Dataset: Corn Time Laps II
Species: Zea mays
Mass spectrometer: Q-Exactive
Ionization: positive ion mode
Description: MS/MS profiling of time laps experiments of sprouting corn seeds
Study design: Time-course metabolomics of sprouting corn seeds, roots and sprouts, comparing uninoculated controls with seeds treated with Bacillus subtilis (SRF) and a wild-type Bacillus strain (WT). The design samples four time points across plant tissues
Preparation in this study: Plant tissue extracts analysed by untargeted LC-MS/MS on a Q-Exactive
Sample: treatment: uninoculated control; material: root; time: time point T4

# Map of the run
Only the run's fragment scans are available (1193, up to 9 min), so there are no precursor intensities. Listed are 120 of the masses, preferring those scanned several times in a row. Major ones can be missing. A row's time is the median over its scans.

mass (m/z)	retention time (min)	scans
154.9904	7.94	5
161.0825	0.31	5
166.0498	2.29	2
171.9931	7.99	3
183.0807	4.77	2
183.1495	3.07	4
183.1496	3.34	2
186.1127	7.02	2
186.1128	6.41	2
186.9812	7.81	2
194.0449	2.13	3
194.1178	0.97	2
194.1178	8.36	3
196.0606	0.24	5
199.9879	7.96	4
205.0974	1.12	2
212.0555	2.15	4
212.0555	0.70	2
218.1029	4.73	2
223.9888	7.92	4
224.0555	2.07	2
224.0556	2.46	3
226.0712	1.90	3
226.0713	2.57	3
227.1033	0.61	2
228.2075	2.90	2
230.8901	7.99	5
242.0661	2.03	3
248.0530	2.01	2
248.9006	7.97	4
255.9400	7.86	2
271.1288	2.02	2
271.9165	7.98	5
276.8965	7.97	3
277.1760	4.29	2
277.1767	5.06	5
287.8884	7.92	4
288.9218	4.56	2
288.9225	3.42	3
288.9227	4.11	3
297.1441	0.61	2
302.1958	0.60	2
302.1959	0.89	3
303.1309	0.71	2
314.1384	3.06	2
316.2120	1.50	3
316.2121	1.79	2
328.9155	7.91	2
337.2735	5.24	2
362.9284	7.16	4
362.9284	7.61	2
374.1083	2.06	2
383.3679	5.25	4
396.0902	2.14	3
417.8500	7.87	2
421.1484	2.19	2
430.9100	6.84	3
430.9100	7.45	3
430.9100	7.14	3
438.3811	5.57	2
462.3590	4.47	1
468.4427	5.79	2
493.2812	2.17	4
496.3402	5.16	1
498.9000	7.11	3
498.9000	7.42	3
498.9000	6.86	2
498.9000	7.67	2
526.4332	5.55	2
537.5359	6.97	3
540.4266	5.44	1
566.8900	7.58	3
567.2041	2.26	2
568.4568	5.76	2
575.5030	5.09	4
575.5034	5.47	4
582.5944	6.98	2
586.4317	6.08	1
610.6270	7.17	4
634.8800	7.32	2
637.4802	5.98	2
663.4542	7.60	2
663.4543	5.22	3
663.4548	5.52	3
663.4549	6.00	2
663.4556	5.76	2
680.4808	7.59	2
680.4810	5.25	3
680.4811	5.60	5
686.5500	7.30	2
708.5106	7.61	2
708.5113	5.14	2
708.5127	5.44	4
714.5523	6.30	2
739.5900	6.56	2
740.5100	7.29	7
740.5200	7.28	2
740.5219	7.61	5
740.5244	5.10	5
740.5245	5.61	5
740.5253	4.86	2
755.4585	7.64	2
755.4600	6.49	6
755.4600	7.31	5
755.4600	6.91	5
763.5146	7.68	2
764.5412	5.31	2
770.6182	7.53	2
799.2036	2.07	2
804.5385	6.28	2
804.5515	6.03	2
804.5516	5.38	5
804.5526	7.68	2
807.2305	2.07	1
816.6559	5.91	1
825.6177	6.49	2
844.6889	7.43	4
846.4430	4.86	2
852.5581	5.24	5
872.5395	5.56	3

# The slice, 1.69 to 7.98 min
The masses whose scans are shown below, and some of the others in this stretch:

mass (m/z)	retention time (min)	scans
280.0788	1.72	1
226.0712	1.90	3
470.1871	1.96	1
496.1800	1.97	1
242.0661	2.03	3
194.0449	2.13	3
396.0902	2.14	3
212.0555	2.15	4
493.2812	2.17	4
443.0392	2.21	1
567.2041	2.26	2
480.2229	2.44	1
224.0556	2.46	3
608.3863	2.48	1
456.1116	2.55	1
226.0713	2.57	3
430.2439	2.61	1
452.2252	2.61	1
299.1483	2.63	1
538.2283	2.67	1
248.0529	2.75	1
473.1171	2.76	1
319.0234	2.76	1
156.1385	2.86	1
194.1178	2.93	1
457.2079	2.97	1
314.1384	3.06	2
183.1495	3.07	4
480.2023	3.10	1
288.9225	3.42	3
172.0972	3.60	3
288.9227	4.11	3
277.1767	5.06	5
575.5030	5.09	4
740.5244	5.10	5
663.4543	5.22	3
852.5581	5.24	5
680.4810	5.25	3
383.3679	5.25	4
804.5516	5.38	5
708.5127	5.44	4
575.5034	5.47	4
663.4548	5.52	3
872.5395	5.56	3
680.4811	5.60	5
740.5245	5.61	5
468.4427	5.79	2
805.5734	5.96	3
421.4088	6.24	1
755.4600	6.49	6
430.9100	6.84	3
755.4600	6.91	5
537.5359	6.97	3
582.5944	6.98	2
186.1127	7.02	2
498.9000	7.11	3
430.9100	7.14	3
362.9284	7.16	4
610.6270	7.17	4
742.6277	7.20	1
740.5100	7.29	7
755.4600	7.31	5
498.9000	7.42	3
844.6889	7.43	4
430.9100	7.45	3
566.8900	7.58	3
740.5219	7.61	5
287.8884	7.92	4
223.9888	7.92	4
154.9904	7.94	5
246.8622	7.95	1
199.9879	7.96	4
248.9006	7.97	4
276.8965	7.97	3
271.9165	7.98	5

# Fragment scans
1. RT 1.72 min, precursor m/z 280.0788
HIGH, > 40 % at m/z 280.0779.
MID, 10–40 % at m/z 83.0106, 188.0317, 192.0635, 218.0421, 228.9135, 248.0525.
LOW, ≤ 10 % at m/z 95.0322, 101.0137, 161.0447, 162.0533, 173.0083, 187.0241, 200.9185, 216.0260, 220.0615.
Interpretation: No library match. Formula: undetermined. Losses from the precursor: CH4O to 248.0525. Low-mass fragments fit 173.0083 C6H5O6+, 161.0447 C6H9O5+.

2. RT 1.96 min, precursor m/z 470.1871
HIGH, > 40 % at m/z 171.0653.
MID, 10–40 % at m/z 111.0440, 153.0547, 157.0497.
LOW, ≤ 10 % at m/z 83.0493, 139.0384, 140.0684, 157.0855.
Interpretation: C18H32NO13+; most likely C18H28O13 as [M+NH4]+. No structure assigned.
Peak assignments:
  171.0653: C8H11O4+
  157.0855: C8H13O3+
  157.0497: C7H9O4+
  153.0547: C8H9O3+
  111.0440: C6H7O2+
  83.0493: C5H7O+

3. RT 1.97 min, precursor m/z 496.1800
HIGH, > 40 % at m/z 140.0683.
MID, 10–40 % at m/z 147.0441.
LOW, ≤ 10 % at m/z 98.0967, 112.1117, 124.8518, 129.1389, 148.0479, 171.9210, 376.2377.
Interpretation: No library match. Formula: undetermined. Low-mass fragments fit 129.1389 C7H17N2+, 112.1117 C7H14N+.

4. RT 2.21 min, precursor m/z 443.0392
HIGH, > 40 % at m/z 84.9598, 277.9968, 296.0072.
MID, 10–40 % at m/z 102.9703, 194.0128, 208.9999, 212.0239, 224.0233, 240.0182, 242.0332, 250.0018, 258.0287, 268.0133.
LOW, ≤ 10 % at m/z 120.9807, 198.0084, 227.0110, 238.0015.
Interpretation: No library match. Formula: undetermined.

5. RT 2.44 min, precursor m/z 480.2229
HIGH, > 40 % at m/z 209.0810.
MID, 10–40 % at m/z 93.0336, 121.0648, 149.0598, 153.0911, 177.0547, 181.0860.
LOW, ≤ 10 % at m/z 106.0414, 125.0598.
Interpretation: C24H34NO9+; most likely C24H30O9 as [M+NH4]+. No structure assigned.
Peak assignments:
  209.0810: C11H13O4+
  181.0860: C10H13O3+
  177.0547: C10H9O3+
  153.0911: C9H13O2+
  149.0598: C9H9O2+
  125.0598: C7H9O2+
  121.0648: C8H9O+
  93.0336: C6H5O+

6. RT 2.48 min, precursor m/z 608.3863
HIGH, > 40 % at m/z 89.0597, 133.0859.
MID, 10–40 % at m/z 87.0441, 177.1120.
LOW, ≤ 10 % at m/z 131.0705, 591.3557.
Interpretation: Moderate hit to HO-PEG13-OH, OCCOCCOCCOCCOCCOCCOCCOCCOCCOCCOCCOCCOCCO; C26H54O14 as [M+NH4]+. The formula is firmer than the structure.
Peak assignments:
  177.1120: C8H17O4+
  133.0859: C6H13O3+
  89.0597: C4H9O2+
  87.0441: C4H7O2+

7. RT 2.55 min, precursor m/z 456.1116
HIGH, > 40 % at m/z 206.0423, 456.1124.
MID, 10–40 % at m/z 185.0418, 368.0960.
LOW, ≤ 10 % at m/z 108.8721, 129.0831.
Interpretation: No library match. Tentative formulas, best first: C23H22NO7S+ 0.40.

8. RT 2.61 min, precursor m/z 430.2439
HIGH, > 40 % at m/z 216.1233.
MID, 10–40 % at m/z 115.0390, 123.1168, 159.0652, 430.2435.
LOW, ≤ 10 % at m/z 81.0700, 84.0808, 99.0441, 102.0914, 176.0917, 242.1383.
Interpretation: Ion formula C21H36NO8+; adduct and structure open. Likely class: Carboxylic acids and derivatives.
Peak assignments:
  430.2435: C21H36NO8+ (precursor)
  242.1383: C12H20NO4+ (C9H16O4 lost)
  216.1233: C10H18NO4+
  176.0917: C7H14NO4+
  159.0652: C7H11O4+
  123.1168: C9H15+
  115.0390: C5H7O3+
  102.0914: C5H12NO+
  99.0441: C5H7O2+
  84.0808: C5H10N+
  81.0700: C6H9+

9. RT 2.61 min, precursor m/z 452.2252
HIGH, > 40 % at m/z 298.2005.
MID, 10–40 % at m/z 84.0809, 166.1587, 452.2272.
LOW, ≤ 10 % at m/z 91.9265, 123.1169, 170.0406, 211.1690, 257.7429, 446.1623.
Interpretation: [M+Na]+ of C21H35NO8; best candidate, uncertain: COC(=O)CCC(=O)OCCN1C(C)(C)CC(OC(=O)CCC(=O)OC)CC1(C)C.
Candidates for C21H35NO8 [M+Na]+, with the chance of each:
  COC(=O)CCC(=O)OCCN1C(C)(C)CC(OC(=O)CCC(=O)OC)CC1(C)C, p=51%
  none of these, p=49%
Peak assignments:
  452.2272: C21H35NNaO8+ (precursor)
  298.2005: C16H28NO4+ (C5H7NaO4 lost)
  166.1587: C11H20N+
  123.1169: C9H15+
  84.0809: C5H10N+

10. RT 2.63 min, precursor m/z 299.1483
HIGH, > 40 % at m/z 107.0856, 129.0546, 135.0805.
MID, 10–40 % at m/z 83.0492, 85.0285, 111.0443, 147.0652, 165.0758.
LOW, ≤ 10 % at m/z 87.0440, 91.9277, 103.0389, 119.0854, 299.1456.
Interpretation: C15H23O6+; most likely C15H22O6 as [M+H]+. No structure assigned.
Candidates for C15H22O6 [M+H]+, with the chance of each:
  Cc1ccc(C2OCC(O)C(C(O)C(O)CO)O2)cc1C, p=17%
  Cc1ccc(C2OC(CO)C(O)C(C(O)CO)O2)cc1C, p=8%
  Cc1ccc(C2OCC(O)C(C(O)C(O)CO)O2)c(C)c1, p=6%
  none of these, p=69%
Peak assignments:
  299.1456: C15H23O6+ (precursor)
  165.0758: C6H13O5+ (C9H10O lost)
  147.0652: C6H11O4+ (C9H12O2 lost)
  135.0805: C9H11O+ (C6H12O5 lost)
  129.0546: C6H9O3+ (C9H14O3 lost)
  111.0443: C6H7O2+ (C9H16O4 lost)
  107.0856: C8H11+ (C7H12O6 lost)
  103.0389: C4H7O3+ (C11H16O3 lost)
  85.0285: C4H5O2+
  83.0492: C5H7O+

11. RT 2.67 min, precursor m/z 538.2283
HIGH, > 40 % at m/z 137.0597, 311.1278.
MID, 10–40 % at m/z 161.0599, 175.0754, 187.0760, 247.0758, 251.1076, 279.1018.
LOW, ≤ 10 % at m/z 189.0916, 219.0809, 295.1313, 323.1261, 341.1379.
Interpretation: C26H32O11, [M+NH4]+: Dehydrodiconiferyl alcohol 4-O-beta-D-glucopyranoside or an isomer (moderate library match). COc1cc(C2Oc3c(OC)cc(C=CCO)cc3C2CO)ccc1OC1OC(CO)C(O)C(O)C1O.
Peak assignments:
  341.1379: C20H21O5+ (C6H15NO6 lost)
  311.1278: C19H19O4+
  279.1018: C18H15O3+
  251.1076: C17H15O2+
  247.0758: C17H11O2+
  219.0809: C16H11O+
  187.0760: C12H11O2+
  175.0754: C11H11O2+
  161.0599: C10H9O2+
  137.0597: C8H9O2+

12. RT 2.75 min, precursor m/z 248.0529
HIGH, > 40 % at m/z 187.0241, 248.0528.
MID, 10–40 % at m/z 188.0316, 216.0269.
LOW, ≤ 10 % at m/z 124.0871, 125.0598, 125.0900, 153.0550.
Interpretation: [M+Na]+ of C10H11NO5; best candidate, uncertain: HDMBOA, COc1ccc2c(c1)OC(O)C(=O)N2OC. This ion alone may not settle the call.
Peak assignments:
  248.0528: C10H11NNaO5+ (precursor)
  216.0269: C9H7NNaO4+ (CH4O lost)
  188.0316: C8H7NNaO3+ (C2H4O2 lost)
  187.0241: C8H6NNaO3+•
  153.0550: C8H9O3+ (C2H2NNaO2 lost)
  125.0598: C7H9O2+ (C3H2NNaO3 lost)

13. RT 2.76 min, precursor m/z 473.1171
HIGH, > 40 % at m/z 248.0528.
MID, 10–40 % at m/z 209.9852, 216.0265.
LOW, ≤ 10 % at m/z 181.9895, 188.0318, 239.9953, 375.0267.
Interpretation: Elutes with scan 12, and the two masses fit one molecule, C10H11NO5, as [M+Na]+ there and [2M+Na]+ here. [2M+Na]+ of C10H11NO5; best candidate, uncertain: HDMBOA, COc1ccc2c(c1)OC(O)C(=O)N2OC. This ion alone may not settle the call.
Peak assignments:
  248.0528: C10H11NNaO5+
  216.0265: C9H7NNaO4+

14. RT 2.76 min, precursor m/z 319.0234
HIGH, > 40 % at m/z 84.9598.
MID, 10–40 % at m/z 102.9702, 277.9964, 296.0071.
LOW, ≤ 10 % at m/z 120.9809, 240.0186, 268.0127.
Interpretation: Probably not a sample metabolite as such: calcium adduct ion, CaC12H11N2O6+.

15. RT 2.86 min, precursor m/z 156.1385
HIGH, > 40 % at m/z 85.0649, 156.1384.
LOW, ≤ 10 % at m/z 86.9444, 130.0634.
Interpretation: Ion formula C9H18NO+; adduct and structure open.
Peak assignments:
  156.1384: C9H18NO+ (precursor)
  85.0649: C5H9O+ (C4H9N lost)

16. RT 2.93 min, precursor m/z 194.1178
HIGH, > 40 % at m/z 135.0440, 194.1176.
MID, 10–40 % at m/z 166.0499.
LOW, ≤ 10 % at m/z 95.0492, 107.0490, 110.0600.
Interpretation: Ion formula C11H16NO2+; adduct and structure open.
Peak assignments:
  194.1176: C11H16NO2+ (precursor)
  135.0440: C8H7O2+ (C3H9N lost)
  110.0600: C6H8NO+ (C5H8O lost)
  107.0490: C7H7O+ (C4H9NO lost)

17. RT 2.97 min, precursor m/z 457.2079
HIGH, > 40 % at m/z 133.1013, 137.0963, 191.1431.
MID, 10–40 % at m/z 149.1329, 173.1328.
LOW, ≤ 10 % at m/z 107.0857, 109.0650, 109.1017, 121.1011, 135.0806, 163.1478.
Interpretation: Ion formula C22H33O10+; adduct and structure open. Likely class: Fatty Acyls.
Peak assignments:
  191.1431: C13H19O+
  173.1328: C13H17+
  149.1329: C11H17+
  137.0963: C9H13O+
  135.0806: C9H11O+
  133.1013: C10H13+
  121.1011: C9H13+
  109.0650: C7H9O+
  107.0857: C8H11+

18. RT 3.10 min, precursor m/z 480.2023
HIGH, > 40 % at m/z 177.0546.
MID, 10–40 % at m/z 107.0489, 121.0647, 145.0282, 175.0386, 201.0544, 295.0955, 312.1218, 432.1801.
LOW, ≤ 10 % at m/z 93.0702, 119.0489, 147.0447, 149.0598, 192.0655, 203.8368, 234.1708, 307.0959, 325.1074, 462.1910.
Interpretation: C27H30NO7+; most likely C27H29NO7 as [M+H]+. No structure assigned.
Candidates for C27H29NO7 [M+H]+, with the chance of each:
  COc1cc(C=CC(=O)NCCc2ccc(O)cc2)ccc1OC(CO)C(O)c1ccc(O)cc1 (in silico), p=16%
  none of these, p=84%
Peak assignments:
  432.1801: C26H26NO5+ (CH4O2 lost)
  325.1074: C19H17O5+ (C8H13NO2 lost)
  307.0959: C19H15O4+ (C8H15NO3 lost)
  201.0544: C12H9O3+
  192.0655: C10H10NO3+
  177.0546: C10H9O3+
  175.0386: C10H7O3+
  149.0598: C9H9O2+
  145.0282: C9H5O2+
  121.0647: C8H9O+
  119.0489: C8H7O+
  107.0489: C7H7O+
  93.0702: C7H9+

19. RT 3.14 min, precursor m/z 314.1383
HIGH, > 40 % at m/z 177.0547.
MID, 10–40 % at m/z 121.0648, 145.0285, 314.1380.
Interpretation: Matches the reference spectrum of feruloyltyramine. Formula C18H19NO4, ion [M+H]+, structure COc1cc(C=CC(=O)NCCc2ccc(O)cc2)ccc1O. A positional isomer or stereoisomer could give the same spectrum.
Peak assignments:
  314.1380: C18H20NO4+ (precursor)
  177.0547: C10H9O3+ feruloyl acylium
  145.0285: C9H5O2+ (C9H15NO2 lost)
  121.0648: C8H9O+ from *CCc1ccc(O)cc1

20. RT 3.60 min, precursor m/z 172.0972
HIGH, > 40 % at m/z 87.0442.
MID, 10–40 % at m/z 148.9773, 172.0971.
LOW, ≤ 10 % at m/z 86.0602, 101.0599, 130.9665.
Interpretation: Ion formula C8H14NO3+; adduct and structure open. Possibly formed in the source.
Peak assignments:
  172.0971: C8H14NO3+ (precursor)
  87.0442: C4H7O2+ (C4H7NO lost)

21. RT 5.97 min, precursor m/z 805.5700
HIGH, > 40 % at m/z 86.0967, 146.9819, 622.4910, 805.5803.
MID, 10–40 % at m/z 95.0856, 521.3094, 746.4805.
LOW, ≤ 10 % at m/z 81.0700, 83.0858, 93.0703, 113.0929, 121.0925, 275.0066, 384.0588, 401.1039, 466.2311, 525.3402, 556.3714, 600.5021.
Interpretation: Ion formula probably C42H82N2O10P+. This ion alone may not settle the call.

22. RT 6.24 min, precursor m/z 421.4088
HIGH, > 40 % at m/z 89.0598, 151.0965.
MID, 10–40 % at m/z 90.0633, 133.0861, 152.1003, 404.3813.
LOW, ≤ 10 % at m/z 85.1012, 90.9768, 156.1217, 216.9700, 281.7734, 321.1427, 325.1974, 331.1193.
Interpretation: C24H54NO4+; most likely C24H50O4 as [M+NH4]+. No structure assigned. The selected precursor is its M+1 isotope peak.

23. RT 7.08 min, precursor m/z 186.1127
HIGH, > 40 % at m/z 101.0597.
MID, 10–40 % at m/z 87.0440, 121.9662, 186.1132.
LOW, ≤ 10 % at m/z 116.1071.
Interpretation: Ion formula C9H16NO3+; adduct and structure open. A better scan would help confirm this.
Peak assignments:
  186.1132: C9H16NO3+ (precursor)
  101.0597: C5H9O2+ (C4H7NO lost)
  87.0440: C4H7O2+ (C5H9NO lost)

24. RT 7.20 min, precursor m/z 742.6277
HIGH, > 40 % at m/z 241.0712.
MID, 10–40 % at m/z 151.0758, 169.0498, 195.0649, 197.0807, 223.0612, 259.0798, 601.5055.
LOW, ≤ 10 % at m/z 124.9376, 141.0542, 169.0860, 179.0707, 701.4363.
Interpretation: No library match. Formula: undetermined. Low-mass fragments fit 169.0498 C8H9O4+, 151.0758 C9H11O2+.

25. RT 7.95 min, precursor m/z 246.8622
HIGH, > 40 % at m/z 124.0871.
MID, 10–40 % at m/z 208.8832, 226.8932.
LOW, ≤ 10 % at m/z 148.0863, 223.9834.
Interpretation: Reads as inorganic or metal-containing ion.

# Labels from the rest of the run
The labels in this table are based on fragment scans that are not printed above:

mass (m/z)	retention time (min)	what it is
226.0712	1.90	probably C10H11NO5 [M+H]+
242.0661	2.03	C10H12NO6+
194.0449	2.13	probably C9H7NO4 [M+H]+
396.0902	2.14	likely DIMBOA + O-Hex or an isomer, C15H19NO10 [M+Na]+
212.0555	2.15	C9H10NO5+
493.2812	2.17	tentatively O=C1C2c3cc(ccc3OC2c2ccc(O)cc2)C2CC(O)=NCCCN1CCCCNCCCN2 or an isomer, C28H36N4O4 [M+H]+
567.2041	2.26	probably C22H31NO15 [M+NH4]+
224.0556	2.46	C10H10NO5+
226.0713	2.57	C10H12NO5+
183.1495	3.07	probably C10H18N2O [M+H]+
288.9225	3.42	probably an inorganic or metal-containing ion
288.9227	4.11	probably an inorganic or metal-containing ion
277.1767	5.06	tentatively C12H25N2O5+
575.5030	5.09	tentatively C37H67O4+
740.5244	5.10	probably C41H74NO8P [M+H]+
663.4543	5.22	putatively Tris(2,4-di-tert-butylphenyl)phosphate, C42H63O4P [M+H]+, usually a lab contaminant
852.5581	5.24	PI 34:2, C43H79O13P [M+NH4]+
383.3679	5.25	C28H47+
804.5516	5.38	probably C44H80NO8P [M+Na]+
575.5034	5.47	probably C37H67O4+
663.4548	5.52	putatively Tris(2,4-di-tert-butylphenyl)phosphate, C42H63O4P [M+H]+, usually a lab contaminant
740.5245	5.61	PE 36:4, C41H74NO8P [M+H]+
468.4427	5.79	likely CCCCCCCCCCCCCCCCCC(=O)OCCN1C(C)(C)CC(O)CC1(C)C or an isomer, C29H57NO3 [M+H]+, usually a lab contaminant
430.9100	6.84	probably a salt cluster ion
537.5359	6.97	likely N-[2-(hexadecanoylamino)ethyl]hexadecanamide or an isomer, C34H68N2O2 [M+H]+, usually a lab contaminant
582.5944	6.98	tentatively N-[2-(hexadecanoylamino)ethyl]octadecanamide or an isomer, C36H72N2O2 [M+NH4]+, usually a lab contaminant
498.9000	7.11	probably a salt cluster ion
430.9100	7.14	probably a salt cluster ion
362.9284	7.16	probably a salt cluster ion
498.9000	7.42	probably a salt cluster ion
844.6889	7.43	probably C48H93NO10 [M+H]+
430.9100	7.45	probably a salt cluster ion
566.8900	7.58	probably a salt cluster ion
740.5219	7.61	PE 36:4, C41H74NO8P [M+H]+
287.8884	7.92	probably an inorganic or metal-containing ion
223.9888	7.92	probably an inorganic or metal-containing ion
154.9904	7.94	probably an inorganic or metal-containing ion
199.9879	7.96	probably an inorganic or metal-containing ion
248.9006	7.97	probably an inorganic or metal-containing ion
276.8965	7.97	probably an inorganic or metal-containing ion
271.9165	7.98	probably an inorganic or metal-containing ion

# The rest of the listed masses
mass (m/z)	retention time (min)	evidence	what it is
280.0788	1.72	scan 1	not assigned
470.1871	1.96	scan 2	probably C18H28O13 [M+NH4]+
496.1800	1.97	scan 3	not assigned
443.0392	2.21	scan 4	not assigned
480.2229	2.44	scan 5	probably C24H30O9 [M+NH4]+
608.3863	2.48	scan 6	tentatively HO-PEG13-OH or an isomer, C26H54O14 [M+NH4]+, usually a lab contaminant
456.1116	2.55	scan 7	not assigned
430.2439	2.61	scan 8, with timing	probably [M+H]+ of the molecule that gives 452.2252 (C21H35NO8), usually a lab contaminant
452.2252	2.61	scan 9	tentatively COC(=O)CCC(=O)OCCN1C(C)(C)CC(OC(=O)CCC(=O)OC)CC1(C)C, C21H35NO8 [M+Na]+, usually a lab contaminant
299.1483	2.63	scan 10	probably C15H22O6 [M+H]+
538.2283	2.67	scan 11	tentatively Dehydrodiconiferyl alcohol 4-O-beta-D-glucopyranoside or an isomer, C26H32O11 [M+NH4]+
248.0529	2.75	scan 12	tentatively HDMBOA, C10H11NO5 [M+Na]+
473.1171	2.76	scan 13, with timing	probably [2M+Na]+ of the molecule that gives 248.0529 (tentatively HDMBOA)
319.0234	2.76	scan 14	probably a calcium adduct ion
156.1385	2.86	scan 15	C9H18NO+
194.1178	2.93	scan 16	C11H16NO2+
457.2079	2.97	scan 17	C22H33O10+
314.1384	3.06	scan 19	putatively feruloyltyramine, C18H19NO4 [M+H]+
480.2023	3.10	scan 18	probably C27H29NO7 [M+H]+
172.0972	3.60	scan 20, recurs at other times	probably C8H14NO3+ (perhaps background, or a peak's tail)
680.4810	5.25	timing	probably [M+NH4]+ of the molecule that gives 663.4543 (putatively Tris(2,4-di-tert-butylphenyl)phosphate), usually a lab contaminant
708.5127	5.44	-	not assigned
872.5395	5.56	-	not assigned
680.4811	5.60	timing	probably [M+NH4]+ of the molecule that gives 663.4548 (putatively Tris(2,4-di-tert-butylphenyl)phosphate), usually a lab contaminant
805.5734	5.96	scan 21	tentatively C42H82N2O10P+
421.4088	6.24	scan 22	perhaps an isotope peak of C24H54NO4+
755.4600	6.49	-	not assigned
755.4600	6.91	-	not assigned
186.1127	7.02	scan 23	probably C9H16NO3+
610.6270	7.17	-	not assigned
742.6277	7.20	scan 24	not assigned
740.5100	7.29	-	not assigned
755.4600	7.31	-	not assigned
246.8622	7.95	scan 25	probably an inorganic or metal-containing ion

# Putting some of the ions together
- At 2.61 min, 2 masses probably come from one molecule, tentatively COC(=O)CCC(=O)OCCN1C(C)(C)CC(OC(=O)CCC(=O)OC)CC1(C)C (C21H35NO8), usually a lab contaminant: 452.2252 [M+Na]+ and 430.2439 [M+H]+.
- At 2.75 min, 2 masses probably come from one molecule, tentatively HDMBOA (C10H11NO5): 248.0529 [M+Na]+ and 473.1171 [2M+Na]+.
- At 5.22 min, 2 masses probably come from one molecule, putatively Tris(2,4-di-tert-butylphenyl)phosphate (C42H63O4P), usually a lab contaminant: 663.4543 [M+H]+ and 680.4810 [M+NH4]+.
- At 5.52 min, 2 masses probably come from one molecule, putatively Tris(2,4-di-tert-butylphenyl)phosphate (C42H63O4P), usually a lab contaminant: 663.4548 [M+H]+ and 680.4811 [M+NH4]+.